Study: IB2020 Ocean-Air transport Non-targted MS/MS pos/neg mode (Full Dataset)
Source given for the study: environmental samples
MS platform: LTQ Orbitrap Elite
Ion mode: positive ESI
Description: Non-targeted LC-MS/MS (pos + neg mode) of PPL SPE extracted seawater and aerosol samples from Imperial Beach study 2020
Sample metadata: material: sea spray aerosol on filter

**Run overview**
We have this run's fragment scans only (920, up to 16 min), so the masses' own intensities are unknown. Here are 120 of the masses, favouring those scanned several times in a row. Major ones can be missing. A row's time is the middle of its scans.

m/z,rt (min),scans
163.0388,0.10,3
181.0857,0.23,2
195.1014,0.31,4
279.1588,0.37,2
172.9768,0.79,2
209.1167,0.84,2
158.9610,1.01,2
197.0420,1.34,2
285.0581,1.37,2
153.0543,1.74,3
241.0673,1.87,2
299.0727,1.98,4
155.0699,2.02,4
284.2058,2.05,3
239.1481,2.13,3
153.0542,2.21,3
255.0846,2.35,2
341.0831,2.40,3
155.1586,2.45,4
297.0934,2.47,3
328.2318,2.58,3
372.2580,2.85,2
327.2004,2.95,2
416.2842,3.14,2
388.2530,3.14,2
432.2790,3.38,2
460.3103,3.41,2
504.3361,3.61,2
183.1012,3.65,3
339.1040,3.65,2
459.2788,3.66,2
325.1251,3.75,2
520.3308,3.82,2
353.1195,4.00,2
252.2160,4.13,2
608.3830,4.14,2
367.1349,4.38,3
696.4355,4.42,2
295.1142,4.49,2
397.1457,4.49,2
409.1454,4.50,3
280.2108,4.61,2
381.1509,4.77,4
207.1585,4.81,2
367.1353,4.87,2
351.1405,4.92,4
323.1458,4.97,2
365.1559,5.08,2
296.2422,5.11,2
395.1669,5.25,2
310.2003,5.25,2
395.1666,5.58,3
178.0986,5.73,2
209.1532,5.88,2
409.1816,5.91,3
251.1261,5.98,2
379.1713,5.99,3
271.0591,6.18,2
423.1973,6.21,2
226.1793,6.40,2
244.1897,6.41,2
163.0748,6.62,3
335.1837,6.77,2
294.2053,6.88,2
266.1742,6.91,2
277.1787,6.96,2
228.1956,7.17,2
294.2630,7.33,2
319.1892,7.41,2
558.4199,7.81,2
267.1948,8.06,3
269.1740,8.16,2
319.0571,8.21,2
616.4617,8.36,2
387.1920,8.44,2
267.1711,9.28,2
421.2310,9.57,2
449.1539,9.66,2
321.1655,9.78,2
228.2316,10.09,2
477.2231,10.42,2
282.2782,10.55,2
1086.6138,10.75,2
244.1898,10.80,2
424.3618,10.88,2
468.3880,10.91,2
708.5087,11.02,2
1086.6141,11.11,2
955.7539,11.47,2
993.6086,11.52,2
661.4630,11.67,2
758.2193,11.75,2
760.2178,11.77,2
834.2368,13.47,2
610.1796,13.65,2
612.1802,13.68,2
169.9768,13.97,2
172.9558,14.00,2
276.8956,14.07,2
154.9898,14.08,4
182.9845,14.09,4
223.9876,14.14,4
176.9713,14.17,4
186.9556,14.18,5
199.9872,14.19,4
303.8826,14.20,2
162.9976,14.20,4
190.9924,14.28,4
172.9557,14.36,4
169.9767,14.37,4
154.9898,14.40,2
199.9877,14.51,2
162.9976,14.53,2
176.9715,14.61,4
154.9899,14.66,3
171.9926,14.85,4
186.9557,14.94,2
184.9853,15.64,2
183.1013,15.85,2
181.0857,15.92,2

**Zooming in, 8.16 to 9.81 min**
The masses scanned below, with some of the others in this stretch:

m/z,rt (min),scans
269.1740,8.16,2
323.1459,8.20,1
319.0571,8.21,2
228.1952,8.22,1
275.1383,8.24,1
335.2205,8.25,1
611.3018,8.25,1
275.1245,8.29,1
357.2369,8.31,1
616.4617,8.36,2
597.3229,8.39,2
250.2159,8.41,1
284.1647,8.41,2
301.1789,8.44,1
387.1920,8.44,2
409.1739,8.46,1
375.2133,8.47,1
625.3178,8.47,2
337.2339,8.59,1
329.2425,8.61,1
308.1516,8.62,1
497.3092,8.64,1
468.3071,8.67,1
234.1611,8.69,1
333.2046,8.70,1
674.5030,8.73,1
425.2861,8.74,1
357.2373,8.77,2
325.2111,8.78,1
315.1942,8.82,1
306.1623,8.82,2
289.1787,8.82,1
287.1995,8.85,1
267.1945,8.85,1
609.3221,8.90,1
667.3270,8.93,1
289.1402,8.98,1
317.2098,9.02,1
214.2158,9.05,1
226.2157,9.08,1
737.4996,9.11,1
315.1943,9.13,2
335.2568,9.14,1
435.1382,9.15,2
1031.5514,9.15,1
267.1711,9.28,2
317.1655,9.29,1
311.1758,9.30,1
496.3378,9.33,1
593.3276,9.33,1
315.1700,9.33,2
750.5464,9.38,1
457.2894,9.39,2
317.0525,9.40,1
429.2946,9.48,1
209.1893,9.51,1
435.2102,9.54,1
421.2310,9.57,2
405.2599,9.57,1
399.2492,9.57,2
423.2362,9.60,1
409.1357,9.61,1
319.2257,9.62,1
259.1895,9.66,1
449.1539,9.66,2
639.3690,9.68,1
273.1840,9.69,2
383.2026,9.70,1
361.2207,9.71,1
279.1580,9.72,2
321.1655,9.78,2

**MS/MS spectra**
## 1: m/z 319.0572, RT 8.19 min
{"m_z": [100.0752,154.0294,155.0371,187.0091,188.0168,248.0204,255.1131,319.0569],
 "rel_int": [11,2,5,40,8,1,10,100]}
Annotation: Likely formula C10H20N2O2S3 ([M+Na]+, ion C10H20N2NaO2S3+). Estimated probability 0.80.
Chance of each structure for C10H20N2O2S3 [M+Na]+:
CCN(CC)C(=O)SSSC(=O)N(CC)CC (in silico): 20%
not listed: 80%
Annotated peaks:
100.0752 C5H10NO+
154.0294 C5H9NNaOS+
188.0168 C5H11NNaOS2+
255.1131 C10H20N2NaO2S+
319.0569 precursor

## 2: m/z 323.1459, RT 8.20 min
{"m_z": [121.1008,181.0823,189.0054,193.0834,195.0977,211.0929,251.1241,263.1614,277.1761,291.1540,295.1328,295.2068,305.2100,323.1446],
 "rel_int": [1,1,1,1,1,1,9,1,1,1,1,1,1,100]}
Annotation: Ion formula probably C15H24NaO6+. A better scan would help confirm this. Estimated probability 0.76.
Annotated peaks:
121.1008 C9H13+
181.0823 C8H14NaO3+
193.0834 C9H14NaO3+
195.0977 C9H16NaO3+
211.0929 C9H16NaO4+
251.1241 C12H20NaO4+
323.1446 precursor

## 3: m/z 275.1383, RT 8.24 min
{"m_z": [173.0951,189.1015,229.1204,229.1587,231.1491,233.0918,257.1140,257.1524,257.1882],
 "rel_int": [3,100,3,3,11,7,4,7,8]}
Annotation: Ion formula C15H19N2O3+; adduct and structure open. A better scan would help confirm this. Estimated probability 0.97.
Annotated peaks:
189.1015 C11H13N2O+
233.0918 C12H13N2O3+

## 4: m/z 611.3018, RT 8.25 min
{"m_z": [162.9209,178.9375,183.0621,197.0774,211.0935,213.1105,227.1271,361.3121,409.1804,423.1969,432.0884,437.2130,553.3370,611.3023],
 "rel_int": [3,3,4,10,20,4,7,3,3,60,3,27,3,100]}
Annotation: Likely formula C29H48O12 ([M+Na]+, ion C29H48NaO12+). Estimated probability 0.79.
Annotated peaks:
183.0621 C7H12NaO4+
197.0774 C8H14NaO4+
211.0935 C9H16NaO4+
213.1105 C11H17O4+
227.1271 C12H19O4+
409.1804 C19H30NaO8+
423.1969 C20H32NaO8+
437.2130 C21H34NaO8+
611.3023 precursor

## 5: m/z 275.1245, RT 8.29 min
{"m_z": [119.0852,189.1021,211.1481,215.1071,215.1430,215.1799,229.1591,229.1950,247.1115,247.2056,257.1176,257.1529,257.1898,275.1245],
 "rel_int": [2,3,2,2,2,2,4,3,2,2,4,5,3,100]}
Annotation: By mass alone: 119.0852 C9H11+.

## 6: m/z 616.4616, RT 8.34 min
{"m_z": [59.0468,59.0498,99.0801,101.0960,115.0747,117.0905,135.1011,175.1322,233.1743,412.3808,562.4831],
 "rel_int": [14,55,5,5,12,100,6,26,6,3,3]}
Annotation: [M+NH4]+ of C30H62O11; best candidate, uncertain: PPG (10), CC(O)COC(C)COC(C)COC(C)COC(C)COC(C)COC(C)COC(C)COC(C)COC(C)CO. Estimated probability 0.65.
Chance of each structure for C30H62O11 [M+NH4]+:
PPG (10), CC(O)COC(C)COC(C)COC(C)COC(C)COC(C)COC(C)COC(C)COC(C)COC(C)CO: 65%
CC(O)COC(C)COC(C)COC(C)COC(C)COCC(C)OCC(C)OCC(C)OCC(C)OCC(C)O: 7%
not listed: 28%
Annotated peaks:
59.0498 C3H7O+
99.0801 C6H11O+
101.0960 C6H13O+
115.0747 C6H11O2+
117.0905 C6H13O2+
135.1011 C6H15O3+
175.1322 C9H19O3+
233.1743 C12H25O4+

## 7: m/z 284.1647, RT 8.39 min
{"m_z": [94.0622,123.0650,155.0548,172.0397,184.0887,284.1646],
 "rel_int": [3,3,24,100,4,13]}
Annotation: Ion formula probably C13H27NNaO2S+. Estimated probability 0.57.
Annotated peaks:
172.0397 C5H11NNaO2S+
284.1646 precursor

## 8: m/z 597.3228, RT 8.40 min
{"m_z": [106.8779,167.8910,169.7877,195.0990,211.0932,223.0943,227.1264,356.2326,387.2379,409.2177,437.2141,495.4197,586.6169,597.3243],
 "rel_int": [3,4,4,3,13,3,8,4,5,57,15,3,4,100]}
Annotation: Ion formula probably C29H50NaO11+.
Annotated peaks:
195.0990 C9H16NaO3+
211.0932 C9H16NaO4+
227.1264 C12H19O4+
409.2177 C20H34NaO7+
597.3243 precursor

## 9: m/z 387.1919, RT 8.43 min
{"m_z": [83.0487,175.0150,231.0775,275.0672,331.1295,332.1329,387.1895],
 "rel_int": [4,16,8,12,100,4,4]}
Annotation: Ion formula probably C21H32KO4+. Another ion of the same compound would help confirm this. Estimated probability 0.65.
Annotated peaks:
175.0150 C8H8KO2+
231.0775 C12H16KO2+
275.0672 C13H16KO4+
331.1295 C17H24KO4+
387.1895 precursor

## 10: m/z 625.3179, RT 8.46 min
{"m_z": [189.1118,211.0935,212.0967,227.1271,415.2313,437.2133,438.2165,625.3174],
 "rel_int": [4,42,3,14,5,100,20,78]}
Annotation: Ion formula probably C30H50NaO12+.
Annotated peaks:
211.0935 C9H16NaO4+
227.1271 C12H19O4+
415.2313 C21H35O8+
437.2133 C21H34NaO8+
625.3174 precursor

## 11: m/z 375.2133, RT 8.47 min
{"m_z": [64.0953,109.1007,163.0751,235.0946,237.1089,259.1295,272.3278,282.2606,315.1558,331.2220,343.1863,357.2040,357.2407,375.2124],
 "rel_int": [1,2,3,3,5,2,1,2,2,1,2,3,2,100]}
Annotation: Ion formula probably C20H32NaO5+. Estimated probability 0.86.
Annotated peaks:
109.1007 C8H13+
163.0751 C10H11O2+
235.0946 C13H15O4+
237.1089 C11H18NaO4+
259.1295 C14H20NaO3+
315.1558 C17H24NaO4+
331.2220 C19H32NaO3+
343.1863 C19H28NaO4+
375.2124 precursor

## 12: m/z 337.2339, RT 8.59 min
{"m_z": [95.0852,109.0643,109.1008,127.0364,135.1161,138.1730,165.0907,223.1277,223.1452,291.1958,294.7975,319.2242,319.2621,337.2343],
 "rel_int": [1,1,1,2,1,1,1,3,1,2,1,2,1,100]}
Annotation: Ion formula probably C18H34NaO4+. A better scan would help confirm this.

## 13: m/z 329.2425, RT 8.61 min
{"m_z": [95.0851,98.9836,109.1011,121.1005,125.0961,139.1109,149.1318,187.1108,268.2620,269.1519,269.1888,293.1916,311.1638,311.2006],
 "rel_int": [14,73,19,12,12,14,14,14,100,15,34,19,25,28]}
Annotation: Ion formula C17H33N2O4+; adduct and structure open. A better scan would help confirm this.

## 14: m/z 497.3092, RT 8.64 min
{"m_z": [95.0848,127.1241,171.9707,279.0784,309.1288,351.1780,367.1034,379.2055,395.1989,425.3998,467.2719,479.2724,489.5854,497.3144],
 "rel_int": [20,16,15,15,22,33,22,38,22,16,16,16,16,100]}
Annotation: Ion formula probably C27H45O8+. A better scan would help confirm this.

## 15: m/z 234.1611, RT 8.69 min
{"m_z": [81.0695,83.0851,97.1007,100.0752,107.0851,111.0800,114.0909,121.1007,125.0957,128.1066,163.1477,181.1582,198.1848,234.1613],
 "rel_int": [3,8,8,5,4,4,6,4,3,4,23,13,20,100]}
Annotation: Ion formula probably C12H25ClNO+. Estimated probability 0.79.
Annotated peaks:
81.0695 C6H9+
83.0851 C6H11+
97.1007 C7H13+
100.0752 C5H10NO+
107.0851 C8H11+
111.0800 C7H11O+
114.0909 C6H12NO+
121.1007 C9H13+
125.0957 C8H13O+
128.1066 C7H14NO+
198.1848 C12H24NO+
234.1613 precursor

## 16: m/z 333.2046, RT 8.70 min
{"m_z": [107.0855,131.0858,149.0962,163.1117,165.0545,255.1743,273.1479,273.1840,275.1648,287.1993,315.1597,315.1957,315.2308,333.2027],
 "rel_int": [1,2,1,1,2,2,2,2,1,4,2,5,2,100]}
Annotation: Ion formula C20H29O4+; adduct and structure open.

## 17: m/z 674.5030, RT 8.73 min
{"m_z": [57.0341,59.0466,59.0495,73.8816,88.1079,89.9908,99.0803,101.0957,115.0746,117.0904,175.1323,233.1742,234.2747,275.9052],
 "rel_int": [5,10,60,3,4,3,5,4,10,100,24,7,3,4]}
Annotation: [M+NH4]+ of C33H68O12, probably PPG (11), CC(O)COC(C)COC(C)COC(C)COC(C)COC(C)COC(C)COC(C)COC(C)COC(C)COC(C)CO. Estimated probability 0.88. Likely class: Organooxygen compounds.
Chance of each structure for C33H68O12 [M+NH4]+:
PPG (11), CC(O)COC(C)COC(C)COC(C)COC(C)COC(C)COC(C)COC(C)COC(C)COC(C)COC(C)CO: 88%
not listed: 12%
Annotated peaks:
57.0341 C3H5O+
59.0495 C3H7O+
99.0803 C6H11O+
101.0957 C6H13O+
115.0746 C6H11O2+
117.0904 C6H13O2+
175.1323 C9H19O3+
233.1742 C12H25O4+

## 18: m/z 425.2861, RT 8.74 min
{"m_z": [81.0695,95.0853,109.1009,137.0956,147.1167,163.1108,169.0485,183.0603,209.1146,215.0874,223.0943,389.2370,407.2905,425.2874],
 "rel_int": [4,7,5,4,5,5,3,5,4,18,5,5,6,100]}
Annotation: Tentatively Span 40, CCCCCCCCCCCCCCCC(=O)OCC(O)C1OCC(O)C1O or a related isomer (C22H42O6, [M+Na]+). Estimated probability 0.58.
Annotated peaks:
81.0695 C6H9+
95.0853 C7H11+
109.1009 C8H13+
137.0956 C9H13O+
147.1167 C11H15+
163.1108 C11H15O+
169.0485 C8H9O4+
209.1146 C10H18NaO3+
215.0874 C8H16NaO5+
425.2874 precursor

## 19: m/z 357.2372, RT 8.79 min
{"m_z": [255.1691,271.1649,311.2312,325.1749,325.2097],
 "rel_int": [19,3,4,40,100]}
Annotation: Ion formula probably C18H33N2O5+. Estimated probability 0.74.
Annotated peaks:
255.1691 C13H23N2O3+
325.2097 C17H29N2O4+

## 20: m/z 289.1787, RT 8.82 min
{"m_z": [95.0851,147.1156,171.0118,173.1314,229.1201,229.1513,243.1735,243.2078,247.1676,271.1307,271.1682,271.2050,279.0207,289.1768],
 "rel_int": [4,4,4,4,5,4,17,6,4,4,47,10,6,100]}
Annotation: Likely formula C18H24O3 ([M+H]+, ion C18H25O3+). Estimated probability 0.79.
Annotated peaks:
95.0851 C7H11+
147.1156 C11H15+
173.1314 C13H17+
243.1735 C17H23O+
247.1676 C16H23O2+
271.1682 C18H23O2+
289.1768 precursor

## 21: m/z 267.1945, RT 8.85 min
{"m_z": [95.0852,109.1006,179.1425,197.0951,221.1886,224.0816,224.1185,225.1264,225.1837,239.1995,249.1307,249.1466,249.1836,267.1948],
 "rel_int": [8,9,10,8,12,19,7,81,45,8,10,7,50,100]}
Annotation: Ion formula C16H27O3+; adduct and structure open. Estimated probability 0.97.
Annotated peaks:
95.0852 C7H11+
109.1006 C8H13+
179.1425 C12H19O+
221.1886 C15H25O+
225.1837 C14H25O2+
239.1995 C15H27O2+
249.1836 C16H25O2+
267.1948 precursor

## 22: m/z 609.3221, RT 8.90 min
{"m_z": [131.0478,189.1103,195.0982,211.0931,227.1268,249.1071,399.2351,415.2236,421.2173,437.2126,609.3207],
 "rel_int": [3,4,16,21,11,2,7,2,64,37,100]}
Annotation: No confident match or formula.

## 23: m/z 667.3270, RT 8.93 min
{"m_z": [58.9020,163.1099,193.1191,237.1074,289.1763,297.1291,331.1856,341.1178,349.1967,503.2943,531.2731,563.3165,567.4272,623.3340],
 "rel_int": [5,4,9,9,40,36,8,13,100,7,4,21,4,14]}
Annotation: Unknown.

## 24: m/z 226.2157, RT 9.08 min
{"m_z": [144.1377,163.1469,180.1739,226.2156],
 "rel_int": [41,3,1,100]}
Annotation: Likely formula C14H27NO ([M+H]+, ion C14H28NO+). Estimated probability 0.87.
Annotated peaks:
144.1377 C8H18NO+
163.1469 C12H19+
226.2156 precursor

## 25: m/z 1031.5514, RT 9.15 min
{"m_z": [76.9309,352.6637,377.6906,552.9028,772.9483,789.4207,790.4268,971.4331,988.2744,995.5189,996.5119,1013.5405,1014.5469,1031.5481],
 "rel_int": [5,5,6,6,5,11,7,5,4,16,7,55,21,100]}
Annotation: Neutral losses: H2O to 1013.5405, H2O + NH3 to 996.5119.

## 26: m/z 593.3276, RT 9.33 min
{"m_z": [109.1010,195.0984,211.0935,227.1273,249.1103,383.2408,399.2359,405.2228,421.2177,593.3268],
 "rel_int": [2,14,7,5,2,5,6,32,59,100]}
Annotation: Ion formula probably C30H50NaO10+.
Annotated peaks:
195.0984 C9H16NaO3+
211.0935 C9H16NaO4+
227.1273 C12H19O4+
383.2408 C21H35O6+
399.2359 C21H35O7+
405.2228 C21H34NaO6+
421.2177 C21H34NaO7+
593.3268 precursor

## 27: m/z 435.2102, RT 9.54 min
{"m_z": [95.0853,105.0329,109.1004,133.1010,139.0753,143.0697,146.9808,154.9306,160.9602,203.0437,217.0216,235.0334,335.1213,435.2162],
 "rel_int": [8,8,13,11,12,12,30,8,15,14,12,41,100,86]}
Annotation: Likely formula C18H37O8P ([M+Na]+, ion C18H37NaO8P+). Estimated probability 0.81.
Chance of each structure for C18H37O8P [M+Na]+:
bis(2-butoxyethyl) 2-(4-oxobutoxy)ethyl phosphate, CCCCOCCOP(=O)(OCCOCCCC)OCCOCCCC=O: 38%
not listed: 62%
Annotated peaks:
95.0853 C7H11+
105.0329 C7H5O+
109.1004 C8H13+
133.1010 C10H13+
139.0753 C8H11O2+
143.0697 C7H11O3+
146.9808 C2H5NaO4P+
160.9602 C2H3NaO5P+
203.0437 C6H13NaO4P+
235.0334 C6H13NaO6P+
335.1213 C12H25NaO7P+

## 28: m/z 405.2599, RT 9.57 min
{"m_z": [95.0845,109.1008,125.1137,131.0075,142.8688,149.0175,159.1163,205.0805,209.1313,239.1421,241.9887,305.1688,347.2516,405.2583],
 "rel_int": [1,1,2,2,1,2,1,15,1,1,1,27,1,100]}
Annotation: Ion formula probably C22H38NaO5+.

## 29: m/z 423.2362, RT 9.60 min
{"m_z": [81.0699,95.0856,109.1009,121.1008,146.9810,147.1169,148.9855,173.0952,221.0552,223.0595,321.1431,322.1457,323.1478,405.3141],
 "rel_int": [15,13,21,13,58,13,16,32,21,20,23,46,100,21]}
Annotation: Ion formula probably C18H39NaO7P+. The selected precursor is its M+2 isotope peak.

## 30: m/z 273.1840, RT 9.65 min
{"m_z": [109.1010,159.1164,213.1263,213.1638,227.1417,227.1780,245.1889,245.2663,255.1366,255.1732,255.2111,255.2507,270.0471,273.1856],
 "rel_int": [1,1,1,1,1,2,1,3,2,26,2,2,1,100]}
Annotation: Neutral losses: H2O to 255.1732. Candidate ion formulas, none certain: C18H25O2+, score 0.93. If C18H25O2+: peaks explained: 255.1732 C18H23O+, 245.1889 C17H25O+, 227.1780 C17H23+, 227.1417 C16H19O+, 213.1263 C15H17O+, 159.1164 C12H15+, 109.1010 C8H13+.

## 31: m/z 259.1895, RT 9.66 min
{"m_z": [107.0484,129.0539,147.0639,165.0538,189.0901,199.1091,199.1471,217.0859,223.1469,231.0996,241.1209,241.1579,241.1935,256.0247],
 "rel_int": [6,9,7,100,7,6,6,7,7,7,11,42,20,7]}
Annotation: Likely magnesium adduct ion: MgC16H27O+. Estimated probability 0.58.

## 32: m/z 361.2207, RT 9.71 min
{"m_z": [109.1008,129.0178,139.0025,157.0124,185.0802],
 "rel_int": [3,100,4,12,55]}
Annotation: [M+H]+ of C18H32O7, probably Tributyl citrate, CCCCOC(=O)CC(O)(CC(=O)OCCCC)C(=O)OCCCC. Estimated probability 0.80.
Chance of each structure for C18H32O7 [M+H]+:
Tributyl citrate, CCCCOC(=O)CC(O)(CC(=O)OCCCC)C(=O)OCCCC: 80%
tris(2-methylpropyl) 2-hydroxypropane-1,2,3-tricarboxylate, CC(C)COC(=O)CC(O)(CC(=O)OCC(C)C)C(=O)OCC(C)C: 5%
not listed: 15%
Annotated peaks:
129.0178 C5H5O4+
157.0124 C6H5O5+
185.0802 C9H13O4+

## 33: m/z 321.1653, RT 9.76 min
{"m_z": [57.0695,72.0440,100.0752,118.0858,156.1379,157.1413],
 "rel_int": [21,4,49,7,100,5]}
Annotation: By mass alone: 156.1379 C9H18NO+, 118.0858 C5H12NO2+, 100.0752 C5H10NO+, 57.0695 C4H9+. Candidate ion formulas, none certain: C13H25N2O7+, score 0.19; C14H29N2O2S2+, score 0.13.

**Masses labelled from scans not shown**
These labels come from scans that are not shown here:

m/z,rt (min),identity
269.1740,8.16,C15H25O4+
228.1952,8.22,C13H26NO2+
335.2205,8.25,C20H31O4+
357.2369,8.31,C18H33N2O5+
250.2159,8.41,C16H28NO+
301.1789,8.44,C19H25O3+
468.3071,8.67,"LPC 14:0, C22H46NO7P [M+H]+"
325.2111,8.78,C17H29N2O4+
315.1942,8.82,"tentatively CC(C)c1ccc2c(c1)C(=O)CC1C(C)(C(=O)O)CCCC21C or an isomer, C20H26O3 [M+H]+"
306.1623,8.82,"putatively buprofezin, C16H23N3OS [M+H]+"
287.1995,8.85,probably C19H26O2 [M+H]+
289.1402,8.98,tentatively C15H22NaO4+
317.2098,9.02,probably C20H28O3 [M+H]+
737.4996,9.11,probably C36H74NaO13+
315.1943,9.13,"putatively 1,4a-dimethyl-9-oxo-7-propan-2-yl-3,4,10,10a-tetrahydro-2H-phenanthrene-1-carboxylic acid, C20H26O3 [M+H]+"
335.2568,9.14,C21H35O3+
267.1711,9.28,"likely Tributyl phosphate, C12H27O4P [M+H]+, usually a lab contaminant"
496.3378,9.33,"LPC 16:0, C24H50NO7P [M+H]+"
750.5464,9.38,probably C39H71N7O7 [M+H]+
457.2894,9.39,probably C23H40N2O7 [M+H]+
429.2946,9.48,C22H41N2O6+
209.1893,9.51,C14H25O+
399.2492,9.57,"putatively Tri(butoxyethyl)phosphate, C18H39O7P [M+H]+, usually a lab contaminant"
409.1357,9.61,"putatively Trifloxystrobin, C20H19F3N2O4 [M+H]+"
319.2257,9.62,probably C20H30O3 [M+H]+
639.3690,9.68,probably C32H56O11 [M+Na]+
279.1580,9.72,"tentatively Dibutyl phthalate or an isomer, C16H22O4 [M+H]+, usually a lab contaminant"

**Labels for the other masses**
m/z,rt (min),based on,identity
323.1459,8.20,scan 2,tentatively C15H24NaO6+
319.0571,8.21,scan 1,probably C10H20N2O2S3 [M+Na]+
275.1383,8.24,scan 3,probably C15H19N2O3+
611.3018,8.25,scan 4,probably C29H48O12 [M+Na]+
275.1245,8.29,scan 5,unknown
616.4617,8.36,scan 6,"tentatively PPG (10), C30H62O11 [M+NH4]+, usually a lab contaminant"
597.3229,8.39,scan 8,tentatively C29H50NaO11+
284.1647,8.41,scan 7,tentatively C13H27NNaO2S+
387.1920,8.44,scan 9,tentatively C21H32KO4+
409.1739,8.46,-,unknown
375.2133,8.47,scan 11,tentatively C20H32NaO5+
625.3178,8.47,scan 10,tentatively C30H50NaO12+
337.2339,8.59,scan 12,tentatively C18H34NaO4+
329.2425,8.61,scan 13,probably C17H33N2O4+
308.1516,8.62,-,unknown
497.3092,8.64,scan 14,tentatively C27H45O8+
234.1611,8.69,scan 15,tentatively C12H25ClNO+
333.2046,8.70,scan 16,probably C20H29O4+
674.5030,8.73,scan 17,"likely PPG (11), C33H68O12 [M+NH4]+, usually a lab contaminant"
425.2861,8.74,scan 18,"tentatively Span 40 or an isomer, C22H42O6 [M+Na]+, usually a lab contaminant"
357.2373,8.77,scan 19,tentatively C18H33N2O5+
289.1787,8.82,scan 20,probably C18H24O3 [M+H]+
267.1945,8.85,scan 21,C16H27O3+
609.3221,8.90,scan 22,unknown
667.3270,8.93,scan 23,unknown
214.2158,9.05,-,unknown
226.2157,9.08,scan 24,probably C14H27NO [M+H]+
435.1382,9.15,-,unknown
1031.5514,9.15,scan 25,unknown
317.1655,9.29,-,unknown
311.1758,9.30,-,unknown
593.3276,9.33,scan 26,tentatively C30H50NaO10+
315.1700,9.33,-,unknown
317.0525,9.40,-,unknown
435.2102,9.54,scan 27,probably C18H37O8P [M+Na]+
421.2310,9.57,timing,"probably [M+Na]+ of the molecule that gives 399.2492 (putatively Tri(butoxyethyl)phosphate), usually a lab contaminant"
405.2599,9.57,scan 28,tentatively C22H38NaO5+
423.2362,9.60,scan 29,perhaps an isotope peak of C18H39NaO7P+
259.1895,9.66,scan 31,probably a magnesium adduct ion
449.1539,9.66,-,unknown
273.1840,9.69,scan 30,unknown
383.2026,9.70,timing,"probably [M+Na]+ of the molecule that gives 361.2207 (likely Tributyl citrate), usually a lab contaminant"
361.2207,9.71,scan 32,"likely Tributyl citrate, C18H32O7 [M+H]+, usually a lab contaminant"
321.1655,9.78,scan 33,unknown

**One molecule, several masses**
- At 9.57 min, 2 masses probably come from one molecule, putatively Tri(butoxyethyl)phosphate (C18H39O7P), usually a lab contaminant: 399.2492 [M+H]+ and 421.2310 [M+Na]+.
- At 9.71 min, 2 masses probably come from one molecule, likely Tributyl citrate (C18H32O7), usually a lab contaminant: 361.2207 [M+H]+ and 383.2026 [M+Na]+.